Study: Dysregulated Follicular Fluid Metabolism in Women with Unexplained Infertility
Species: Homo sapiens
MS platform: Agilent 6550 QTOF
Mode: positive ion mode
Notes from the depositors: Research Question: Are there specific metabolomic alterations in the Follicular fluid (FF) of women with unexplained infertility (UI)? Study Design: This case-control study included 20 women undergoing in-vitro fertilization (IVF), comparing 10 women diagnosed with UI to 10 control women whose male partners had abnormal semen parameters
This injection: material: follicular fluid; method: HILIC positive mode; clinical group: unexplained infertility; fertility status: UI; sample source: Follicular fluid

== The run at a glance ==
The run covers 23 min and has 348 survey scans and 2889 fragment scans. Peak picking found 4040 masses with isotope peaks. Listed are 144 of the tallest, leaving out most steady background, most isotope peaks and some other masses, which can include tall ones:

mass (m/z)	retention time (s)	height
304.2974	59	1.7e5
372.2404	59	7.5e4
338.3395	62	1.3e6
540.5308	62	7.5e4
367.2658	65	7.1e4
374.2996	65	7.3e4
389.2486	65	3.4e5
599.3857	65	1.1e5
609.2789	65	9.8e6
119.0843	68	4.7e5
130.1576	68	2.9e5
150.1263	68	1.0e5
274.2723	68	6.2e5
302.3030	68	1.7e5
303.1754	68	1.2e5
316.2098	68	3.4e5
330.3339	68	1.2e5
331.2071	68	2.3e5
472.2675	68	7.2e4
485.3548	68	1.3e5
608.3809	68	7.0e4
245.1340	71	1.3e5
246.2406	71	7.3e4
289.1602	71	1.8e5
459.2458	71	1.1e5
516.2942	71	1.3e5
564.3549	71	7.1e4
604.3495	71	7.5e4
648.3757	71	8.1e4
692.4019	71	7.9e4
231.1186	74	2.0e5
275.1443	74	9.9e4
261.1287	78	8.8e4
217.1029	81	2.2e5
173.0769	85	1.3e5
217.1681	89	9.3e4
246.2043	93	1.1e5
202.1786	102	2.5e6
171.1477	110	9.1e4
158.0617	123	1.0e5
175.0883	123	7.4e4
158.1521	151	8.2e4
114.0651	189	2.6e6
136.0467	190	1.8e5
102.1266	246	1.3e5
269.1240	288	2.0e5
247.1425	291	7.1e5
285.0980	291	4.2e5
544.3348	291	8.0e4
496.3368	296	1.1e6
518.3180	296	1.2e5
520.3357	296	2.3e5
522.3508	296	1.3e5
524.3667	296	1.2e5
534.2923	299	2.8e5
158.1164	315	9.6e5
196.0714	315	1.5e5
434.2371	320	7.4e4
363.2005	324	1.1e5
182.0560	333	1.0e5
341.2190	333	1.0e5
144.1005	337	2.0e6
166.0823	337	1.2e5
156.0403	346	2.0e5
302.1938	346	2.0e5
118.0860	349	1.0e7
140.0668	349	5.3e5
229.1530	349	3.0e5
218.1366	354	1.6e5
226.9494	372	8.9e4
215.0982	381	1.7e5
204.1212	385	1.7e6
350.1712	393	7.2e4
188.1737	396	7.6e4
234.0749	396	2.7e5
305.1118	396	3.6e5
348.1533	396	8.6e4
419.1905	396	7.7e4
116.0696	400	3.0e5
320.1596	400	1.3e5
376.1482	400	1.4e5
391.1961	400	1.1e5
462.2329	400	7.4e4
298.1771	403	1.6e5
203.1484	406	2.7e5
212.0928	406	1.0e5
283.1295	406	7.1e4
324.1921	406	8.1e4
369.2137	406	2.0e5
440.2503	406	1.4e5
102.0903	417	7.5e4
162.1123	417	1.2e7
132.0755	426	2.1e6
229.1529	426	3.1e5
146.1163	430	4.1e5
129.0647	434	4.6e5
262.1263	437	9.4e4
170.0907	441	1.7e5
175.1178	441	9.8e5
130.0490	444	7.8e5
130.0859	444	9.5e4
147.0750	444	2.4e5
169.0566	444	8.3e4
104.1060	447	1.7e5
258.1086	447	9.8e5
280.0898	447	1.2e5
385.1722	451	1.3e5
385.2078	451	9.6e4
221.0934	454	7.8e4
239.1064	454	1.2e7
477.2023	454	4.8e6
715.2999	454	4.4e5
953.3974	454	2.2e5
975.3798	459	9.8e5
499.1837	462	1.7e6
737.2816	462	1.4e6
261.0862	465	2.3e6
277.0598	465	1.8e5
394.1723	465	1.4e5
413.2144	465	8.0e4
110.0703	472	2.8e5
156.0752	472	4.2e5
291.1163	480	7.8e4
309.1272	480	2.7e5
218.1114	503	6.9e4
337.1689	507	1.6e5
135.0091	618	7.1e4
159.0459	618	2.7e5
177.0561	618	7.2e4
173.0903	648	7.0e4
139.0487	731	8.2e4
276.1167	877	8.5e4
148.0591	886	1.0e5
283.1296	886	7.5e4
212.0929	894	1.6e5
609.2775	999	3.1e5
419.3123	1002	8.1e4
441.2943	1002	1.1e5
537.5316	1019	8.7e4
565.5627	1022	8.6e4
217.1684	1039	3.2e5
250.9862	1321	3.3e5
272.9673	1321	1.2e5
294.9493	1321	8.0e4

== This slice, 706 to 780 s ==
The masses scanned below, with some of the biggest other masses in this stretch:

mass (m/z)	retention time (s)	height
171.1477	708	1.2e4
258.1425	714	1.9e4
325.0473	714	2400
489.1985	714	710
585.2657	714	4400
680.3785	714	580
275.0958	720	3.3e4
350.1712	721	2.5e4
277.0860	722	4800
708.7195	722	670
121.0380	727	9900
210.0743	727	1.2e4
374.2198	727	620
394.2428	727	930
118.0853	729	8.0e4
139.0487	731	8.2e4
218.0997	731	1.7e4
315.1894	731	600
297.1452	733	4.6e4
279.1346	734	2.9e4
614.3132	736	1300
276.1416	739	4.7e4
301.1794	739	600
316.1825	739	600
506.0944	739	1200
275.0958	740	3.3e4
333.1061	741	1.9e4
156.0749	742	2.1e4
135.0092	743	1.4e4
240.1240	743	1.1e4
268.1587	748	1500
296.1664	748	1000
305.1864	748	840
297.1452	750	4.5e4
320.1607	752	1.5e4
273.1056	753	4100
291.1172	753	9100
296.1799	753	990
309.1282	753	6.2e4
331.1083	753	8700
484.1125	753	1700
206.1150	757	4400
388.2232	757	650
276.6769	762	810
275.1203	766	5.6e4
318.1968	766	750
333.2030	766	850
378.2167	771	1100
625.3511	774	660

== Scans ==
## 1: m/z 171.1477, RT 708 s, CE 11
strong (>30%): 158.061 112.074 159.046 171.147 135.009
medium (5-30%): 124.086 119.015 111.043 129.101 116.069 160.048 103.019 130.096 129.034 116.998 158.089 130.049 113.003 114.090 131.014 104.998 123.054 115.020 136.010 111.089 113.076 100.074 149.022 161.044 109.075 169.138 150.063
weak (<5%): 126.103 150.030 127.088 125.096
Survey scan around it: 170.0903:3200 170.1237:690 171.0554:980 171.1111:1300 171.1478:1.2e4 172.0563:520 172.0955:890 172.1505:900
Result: Ion formula probably C9H19N2O+. The call may need more than this one scan. Some main peaks are unassigned, so the spectrum may be mixed.

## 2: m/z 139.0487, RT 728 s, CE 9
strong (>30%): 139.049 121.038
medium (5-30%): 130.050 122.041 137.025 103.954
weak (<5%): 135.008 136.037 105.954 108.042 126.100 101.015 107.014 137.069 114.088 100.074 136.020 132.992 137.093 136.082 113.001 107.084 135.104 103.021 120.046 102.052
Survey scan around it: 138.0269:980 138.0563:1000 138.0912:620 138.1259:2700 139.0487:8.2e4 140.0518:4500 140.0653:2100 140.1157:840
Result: Ranked ion formulas (unconfirmed): C6H7N2O2+ 0.63. If right, neutral C6H6N2O2, [M+H]+. Precursor loses H2O to 121.038.

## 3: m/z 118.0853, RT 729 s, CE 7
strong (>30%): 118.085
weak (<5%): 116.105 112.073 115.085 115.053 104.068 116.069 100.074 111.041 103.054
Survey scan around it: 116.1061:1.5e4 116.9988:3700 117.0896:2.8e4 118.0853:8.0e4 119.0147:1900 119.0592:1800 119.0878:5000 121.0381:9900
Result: Ion formula probably C5H12NO2+.

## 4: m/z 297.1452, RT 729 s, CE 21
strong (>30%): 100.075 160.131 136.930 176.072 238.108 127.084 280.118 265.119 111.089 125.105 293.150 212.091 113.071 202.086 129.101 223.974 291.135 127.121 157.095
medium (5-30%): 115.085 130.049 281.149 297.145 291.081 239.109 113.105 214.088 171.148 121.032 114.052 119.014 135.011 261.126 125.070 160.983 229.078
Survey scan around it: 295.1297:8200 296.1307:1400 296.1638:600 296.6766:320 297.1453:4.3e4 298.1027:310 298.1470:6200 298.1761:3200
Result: Precursor loses NH3 to 280.118, CH4O to 265.119. Fragments with one fitting formula: 171.148 C9H19N2O+, 130.049 C5H8NO3+, 115.085 C5H11N2O+, 113.071 C5H9N2O+.

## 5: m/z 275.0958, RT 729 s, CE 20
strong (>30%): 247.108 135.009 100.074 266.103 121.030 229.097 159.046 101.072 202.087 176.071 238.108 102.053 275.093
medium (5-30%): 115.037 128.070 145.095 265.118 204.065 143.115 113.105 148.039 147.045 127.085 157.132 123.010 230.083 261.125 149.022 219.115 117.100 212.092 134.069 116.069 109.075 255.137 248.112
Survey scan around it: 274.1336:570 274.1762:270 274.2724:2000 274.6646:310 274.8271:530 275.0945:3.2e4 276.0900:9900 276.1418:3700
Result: Fragments with one fitting formula: 145.095 C6H13N2O2+, 134.069 C7H8N3+, 116.069 C5H10NO2+, 109.075 C6H9N2+, 102.053 C4H8NO2+.

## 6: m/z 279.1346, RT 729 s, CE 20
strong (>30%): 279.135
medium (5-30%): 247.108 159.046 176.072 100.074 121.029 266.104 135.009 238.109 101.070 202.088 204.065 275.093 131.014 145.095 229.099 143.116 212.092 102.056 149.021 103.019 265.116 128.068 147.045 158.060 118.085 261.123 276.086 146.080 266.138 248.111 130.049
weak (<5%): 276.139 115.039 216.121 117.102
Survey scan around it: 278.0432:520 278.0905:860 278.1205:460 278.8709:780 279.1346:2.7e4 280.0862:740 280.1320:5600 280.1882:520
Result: Ranked ion formulas (unconfirmed): C11H23N2O4S+ 0.11. Precursor loses H2O to 261.123, CH4O to 247.108. Fragments with one fitting formula: 146.080 C6H12NO3+, 145.095 C6H13N2O2+, 130.049 C5H8NO3+, 118.085 C5H12NO2+, 117.102 C5H13N2O+, 115.039 C5H7O3+, 101.070 C4H9N2O+.

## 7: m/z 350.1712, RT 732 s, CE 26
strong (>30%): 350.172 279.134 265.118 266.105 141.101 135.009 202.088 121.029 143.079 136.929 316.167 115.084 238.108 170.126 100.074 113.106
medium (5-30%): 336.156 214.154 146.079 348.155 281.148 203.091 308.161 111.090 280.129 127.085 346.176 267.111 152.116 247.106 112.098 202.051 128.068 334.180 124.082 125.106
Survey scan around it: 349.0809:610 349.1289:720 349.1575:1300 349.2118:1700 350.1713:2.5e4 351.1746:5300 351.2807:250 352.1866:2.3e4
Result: Precursor loses C2H2O to 308.161. Fragments with one fitting formula: 146.079 C6H12NO3+, 143.079 C6H11N2O2+, 125.106 C7H13N2+, 113.106 C6H13N2+.

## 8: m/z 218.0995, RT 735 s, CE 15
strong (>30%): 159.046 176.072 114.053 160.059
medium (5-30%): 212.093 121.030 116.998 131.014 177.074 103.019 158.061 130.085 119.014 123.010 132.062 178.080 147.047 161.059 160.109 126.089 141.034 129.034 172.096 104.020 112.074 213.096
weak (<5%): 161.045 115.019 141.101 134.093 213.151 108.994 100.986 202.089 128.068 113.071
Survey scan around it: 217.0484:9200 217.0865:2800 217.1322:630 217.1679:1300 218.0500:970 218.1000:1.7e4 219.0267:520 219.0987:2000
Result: Likely formula C9H15NO5 ([M+H]+, ion C9H16NO5+). Some main peaks are unassigned, so the spectrum may be mixed.

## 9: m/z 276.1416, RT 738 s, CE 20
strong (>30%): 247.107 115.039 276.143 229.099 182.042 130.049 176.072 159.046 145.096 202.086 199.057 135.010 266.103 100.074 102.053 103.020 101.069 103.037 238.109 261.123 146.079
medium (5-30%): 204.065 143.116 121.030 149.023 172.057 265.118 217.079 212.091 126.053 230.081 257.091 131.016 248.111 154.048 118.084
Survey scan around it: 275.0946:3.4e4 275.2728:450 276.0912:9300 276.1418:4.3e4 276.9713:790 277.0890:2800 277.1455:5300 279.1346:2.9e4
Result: Fragments with one fitting formula: 146.079 C6H12NO3+, 130.049 C5H8NO3+, 118.084 C5H12NO2+, 103.037 C4H7O3+, 101.069 C4H9N2O+.

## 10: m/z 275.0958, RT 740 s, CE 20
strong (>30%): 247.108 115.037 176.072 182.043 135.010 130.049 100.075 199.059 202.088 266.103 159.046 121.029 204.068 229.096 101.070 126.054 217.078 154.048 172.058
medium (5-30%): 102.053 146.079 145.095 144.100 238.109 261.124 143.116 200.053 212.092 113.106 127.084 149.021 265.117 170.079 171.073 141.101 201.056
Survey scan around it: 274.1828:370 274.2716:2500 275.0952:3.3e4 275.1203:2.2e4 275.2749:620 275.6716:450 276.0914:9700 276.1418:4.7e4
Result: Fragments with one fitting formula: 145.095 C6H13N2O2+, 130.049 C5H8NO3+, 102.053 C4H8NO2+, 101.070 C4H9N2O+.

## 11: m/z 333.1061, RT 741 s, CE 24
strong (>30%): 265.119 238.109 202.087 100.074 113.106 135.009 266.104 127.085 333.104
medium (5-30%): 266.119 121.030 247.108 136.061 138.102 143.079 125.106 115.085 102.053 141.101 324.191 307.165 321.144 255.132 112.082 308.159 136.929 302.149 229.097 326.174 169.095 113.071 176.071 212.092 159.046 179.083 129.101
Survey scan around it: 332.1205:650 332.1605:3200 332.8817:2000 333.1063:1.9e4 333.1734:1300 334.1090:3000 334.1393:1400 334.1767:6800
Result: Fragments with one fitting formula: 125.106 C7H13N2+, 113.106 C6H13N2+, 113.071 C5H9N2O+, 102.053 C4H8NO2+.

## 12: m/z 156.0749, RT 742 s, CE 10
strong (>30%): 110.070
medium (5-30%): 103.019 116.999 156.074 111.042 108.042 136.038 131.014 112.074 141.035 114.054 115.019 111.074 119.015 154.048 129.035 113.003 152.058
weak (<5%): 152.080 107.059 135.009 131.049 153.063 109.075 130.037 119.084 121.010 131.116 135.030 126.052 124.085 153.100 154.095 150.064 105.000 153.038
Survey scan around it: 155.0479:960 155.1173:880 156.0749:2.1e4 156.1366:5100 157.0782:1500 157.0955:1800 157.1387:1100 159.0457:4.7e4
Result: [M+H]+ of C6H9N3O2, probably histidine, NC(Cc1c[nH]cn1)C(=O)O.

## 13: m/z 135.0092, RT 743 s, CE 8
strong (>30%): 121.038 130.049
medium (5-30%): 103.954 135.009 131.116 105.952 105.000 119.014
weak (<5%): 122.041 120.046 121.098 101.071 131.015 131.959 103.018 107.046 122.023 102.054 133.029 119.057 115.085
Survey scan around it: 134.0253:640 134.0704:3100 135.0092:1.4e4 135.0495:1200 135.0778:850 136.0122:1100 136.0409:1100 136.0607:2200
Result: Precursor loses CH2O to 105.000.

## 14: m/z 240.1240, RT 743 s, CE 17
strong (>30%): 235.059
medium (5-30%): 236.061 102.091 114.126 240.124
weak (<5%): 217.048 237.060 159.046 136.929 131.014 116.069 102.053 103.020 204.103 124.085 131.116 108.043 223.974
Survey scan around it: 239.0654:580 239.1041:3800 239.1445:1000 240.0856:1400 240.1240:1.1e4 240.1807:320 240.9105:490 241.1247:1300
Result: Fragments with one fitting formula: 114.126 C7H16N+, 102.091 C5H12NO+.

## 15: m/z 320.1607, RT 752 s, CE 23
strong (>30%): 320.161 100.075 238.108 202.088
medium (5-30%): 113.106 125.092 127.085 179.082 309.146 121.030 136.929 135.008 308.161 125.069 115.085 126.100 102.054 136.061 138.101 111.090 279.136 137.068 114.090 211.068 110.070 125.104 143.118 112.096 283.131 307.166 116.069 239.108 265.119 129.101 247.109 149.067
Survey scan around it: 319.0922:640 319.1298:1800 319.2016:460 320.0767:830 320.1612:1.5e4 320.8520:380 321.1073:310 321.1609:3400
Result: Fragments with one fitting formula: 138.101 C7H12N3+, 129.101 C6H13N2O+, 113.106 C6H13N2+, 102.054 C4H8NO2+.

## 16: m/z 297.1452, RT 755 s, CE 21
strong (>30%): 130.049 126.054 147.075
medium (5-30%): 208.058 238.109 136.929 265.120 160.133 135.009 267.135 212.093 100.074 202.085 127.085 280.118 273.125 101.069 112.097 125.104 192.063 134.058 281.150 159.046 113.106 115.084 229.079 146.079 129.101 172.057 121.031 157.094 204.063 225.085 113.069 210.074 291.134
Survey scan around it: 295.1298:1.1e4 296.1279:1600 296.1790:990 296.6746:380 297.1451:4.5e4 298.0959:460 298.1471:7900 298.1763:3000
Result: Ranked ion formulas (unconfirmed): C11H25N2O5S+ 0.34. Precursor loses NH3 to 280.118, CH2O to 267.135, CH4O to 265.120. Fragments with one fitting formula: 160.133 C8H18NO2+, 147.075 C5H11N2O3+, 130.049 C5H8NO3+, 113.106 C6H13N2+.

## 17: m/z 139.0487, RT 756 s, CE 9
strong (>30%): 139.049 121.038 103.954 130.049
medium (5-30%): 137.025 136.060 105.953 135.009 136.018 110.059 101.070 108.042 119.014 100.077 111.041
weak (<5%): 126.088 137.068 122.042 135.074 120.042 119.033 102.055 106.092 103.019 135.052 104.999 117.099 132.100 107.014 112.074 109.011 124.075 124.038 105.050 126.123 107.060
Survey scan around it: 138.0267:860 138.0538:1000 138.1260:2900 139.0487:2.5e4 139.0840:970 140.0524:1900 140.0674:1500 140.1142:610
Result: Precursor loses H2O to 121.038. Fragments with one fitting formula: 102.055 C4H8NO2+.

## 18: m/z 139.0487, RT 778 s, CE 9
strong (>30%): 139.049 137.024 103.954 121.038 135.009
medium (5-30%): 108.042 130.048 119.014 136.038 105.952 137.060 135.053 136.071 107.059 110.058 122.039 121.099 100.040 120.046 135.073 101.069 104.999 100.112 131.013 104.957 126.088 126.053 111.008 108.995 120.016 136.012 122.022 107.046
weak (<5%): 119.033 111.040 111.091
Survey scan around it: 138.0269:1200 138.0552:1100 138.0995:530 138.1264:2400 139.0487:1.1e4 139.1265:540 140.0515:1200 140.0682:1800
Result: Ion formula probably C6H7N2O2+. Some main peaks are unassigned, so the spectrum may be mixed.

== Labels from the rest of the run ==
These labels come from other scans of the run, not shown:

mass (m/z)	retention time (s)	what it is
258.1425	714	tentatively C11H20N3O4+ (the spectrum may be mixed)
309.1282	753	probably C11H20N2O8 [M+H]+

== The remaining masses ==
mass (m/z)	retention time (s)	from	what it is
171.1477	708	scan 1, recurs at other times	tentatively C9H19N2O+ (the spectrum may be mixed) (perhaps background, or a peak's tail)
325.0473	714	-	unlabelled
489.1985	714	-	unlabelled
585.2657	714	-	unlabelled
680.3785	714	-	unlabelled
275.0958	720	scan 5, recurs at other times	unlabelled (perhaps background, or a peak's tail)
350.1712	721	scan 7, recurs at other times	unlabelled (perhaps background, or a peak's tail)
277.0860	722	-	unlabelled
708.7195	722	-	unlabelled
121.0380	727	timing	probably an in-source fragment of the molecule that gives 139.0487 (tentatively C6H7N2O2+)
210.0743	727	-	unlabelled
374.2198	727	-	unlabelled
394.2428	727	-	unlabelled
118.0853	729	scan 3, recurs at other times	tentatively C5H12NO2+ (perhaps background, or a peak's tail)
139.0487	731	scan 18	tentatively C6H7N2O2+ (the spectrum may be mixed)
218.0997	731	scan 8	probably C9H15NO5 [M+H]+ (the spectrum may be mixed)
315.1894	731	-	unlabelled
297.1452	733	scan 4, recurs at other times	unlabelled (perhaps background, or a peak's tail)
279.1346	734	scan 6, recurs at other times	unlabelled (perhaps background, or a peak's tail)
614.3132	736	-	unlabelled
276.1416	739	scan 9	unlabelled
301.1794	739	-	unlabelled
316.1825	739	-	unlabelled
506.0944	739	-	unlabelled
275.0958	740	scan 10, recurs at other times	unlabelled (perhaps background, or a peak's tail)
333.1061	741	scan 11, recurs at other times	unlabelled (perhaps background, or a peak's tail)
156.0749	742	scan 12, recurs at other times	likely histidine, C6H9N3O2 [M+H]+ (perhaps background, or a peak's tail)
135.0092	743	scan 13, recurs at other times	unlabelled (perhaps background, or a peak's tail)
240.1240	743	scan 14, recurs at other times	unlabelled (perhaps background, or a peak's tail)
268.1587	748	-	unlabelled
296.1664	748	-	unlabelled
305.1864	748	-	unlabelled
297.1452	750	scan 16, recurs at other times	unlabelled (perhaps background, or a peak's tail)
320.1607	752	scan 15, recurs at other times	unlabelled (perhaps background, or a peak's tail)
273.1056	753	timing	probably [M+H-2H2O]+ of the molecule that gives 309.1282 (C11H20N2O8)
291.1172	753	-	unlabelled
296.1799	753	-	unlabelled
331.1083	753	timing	probably [M+Na]+ of the molecule that gives 309.1282 (C11H20N2O8)
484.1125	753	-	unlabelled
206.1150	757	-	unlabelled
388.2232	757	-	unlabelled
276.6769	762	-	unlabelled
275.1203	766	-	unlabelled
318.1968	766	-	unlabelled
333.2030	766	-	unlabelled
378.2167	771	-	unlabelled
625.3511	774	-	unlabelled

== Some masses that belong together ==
- At 753 s, 3 masses probably come from one molecule, C11H20N2O8: 309.1282 [M+H]+, 331.1083 [M+Na]+ and 273.1056 [M+H-2H2O]+.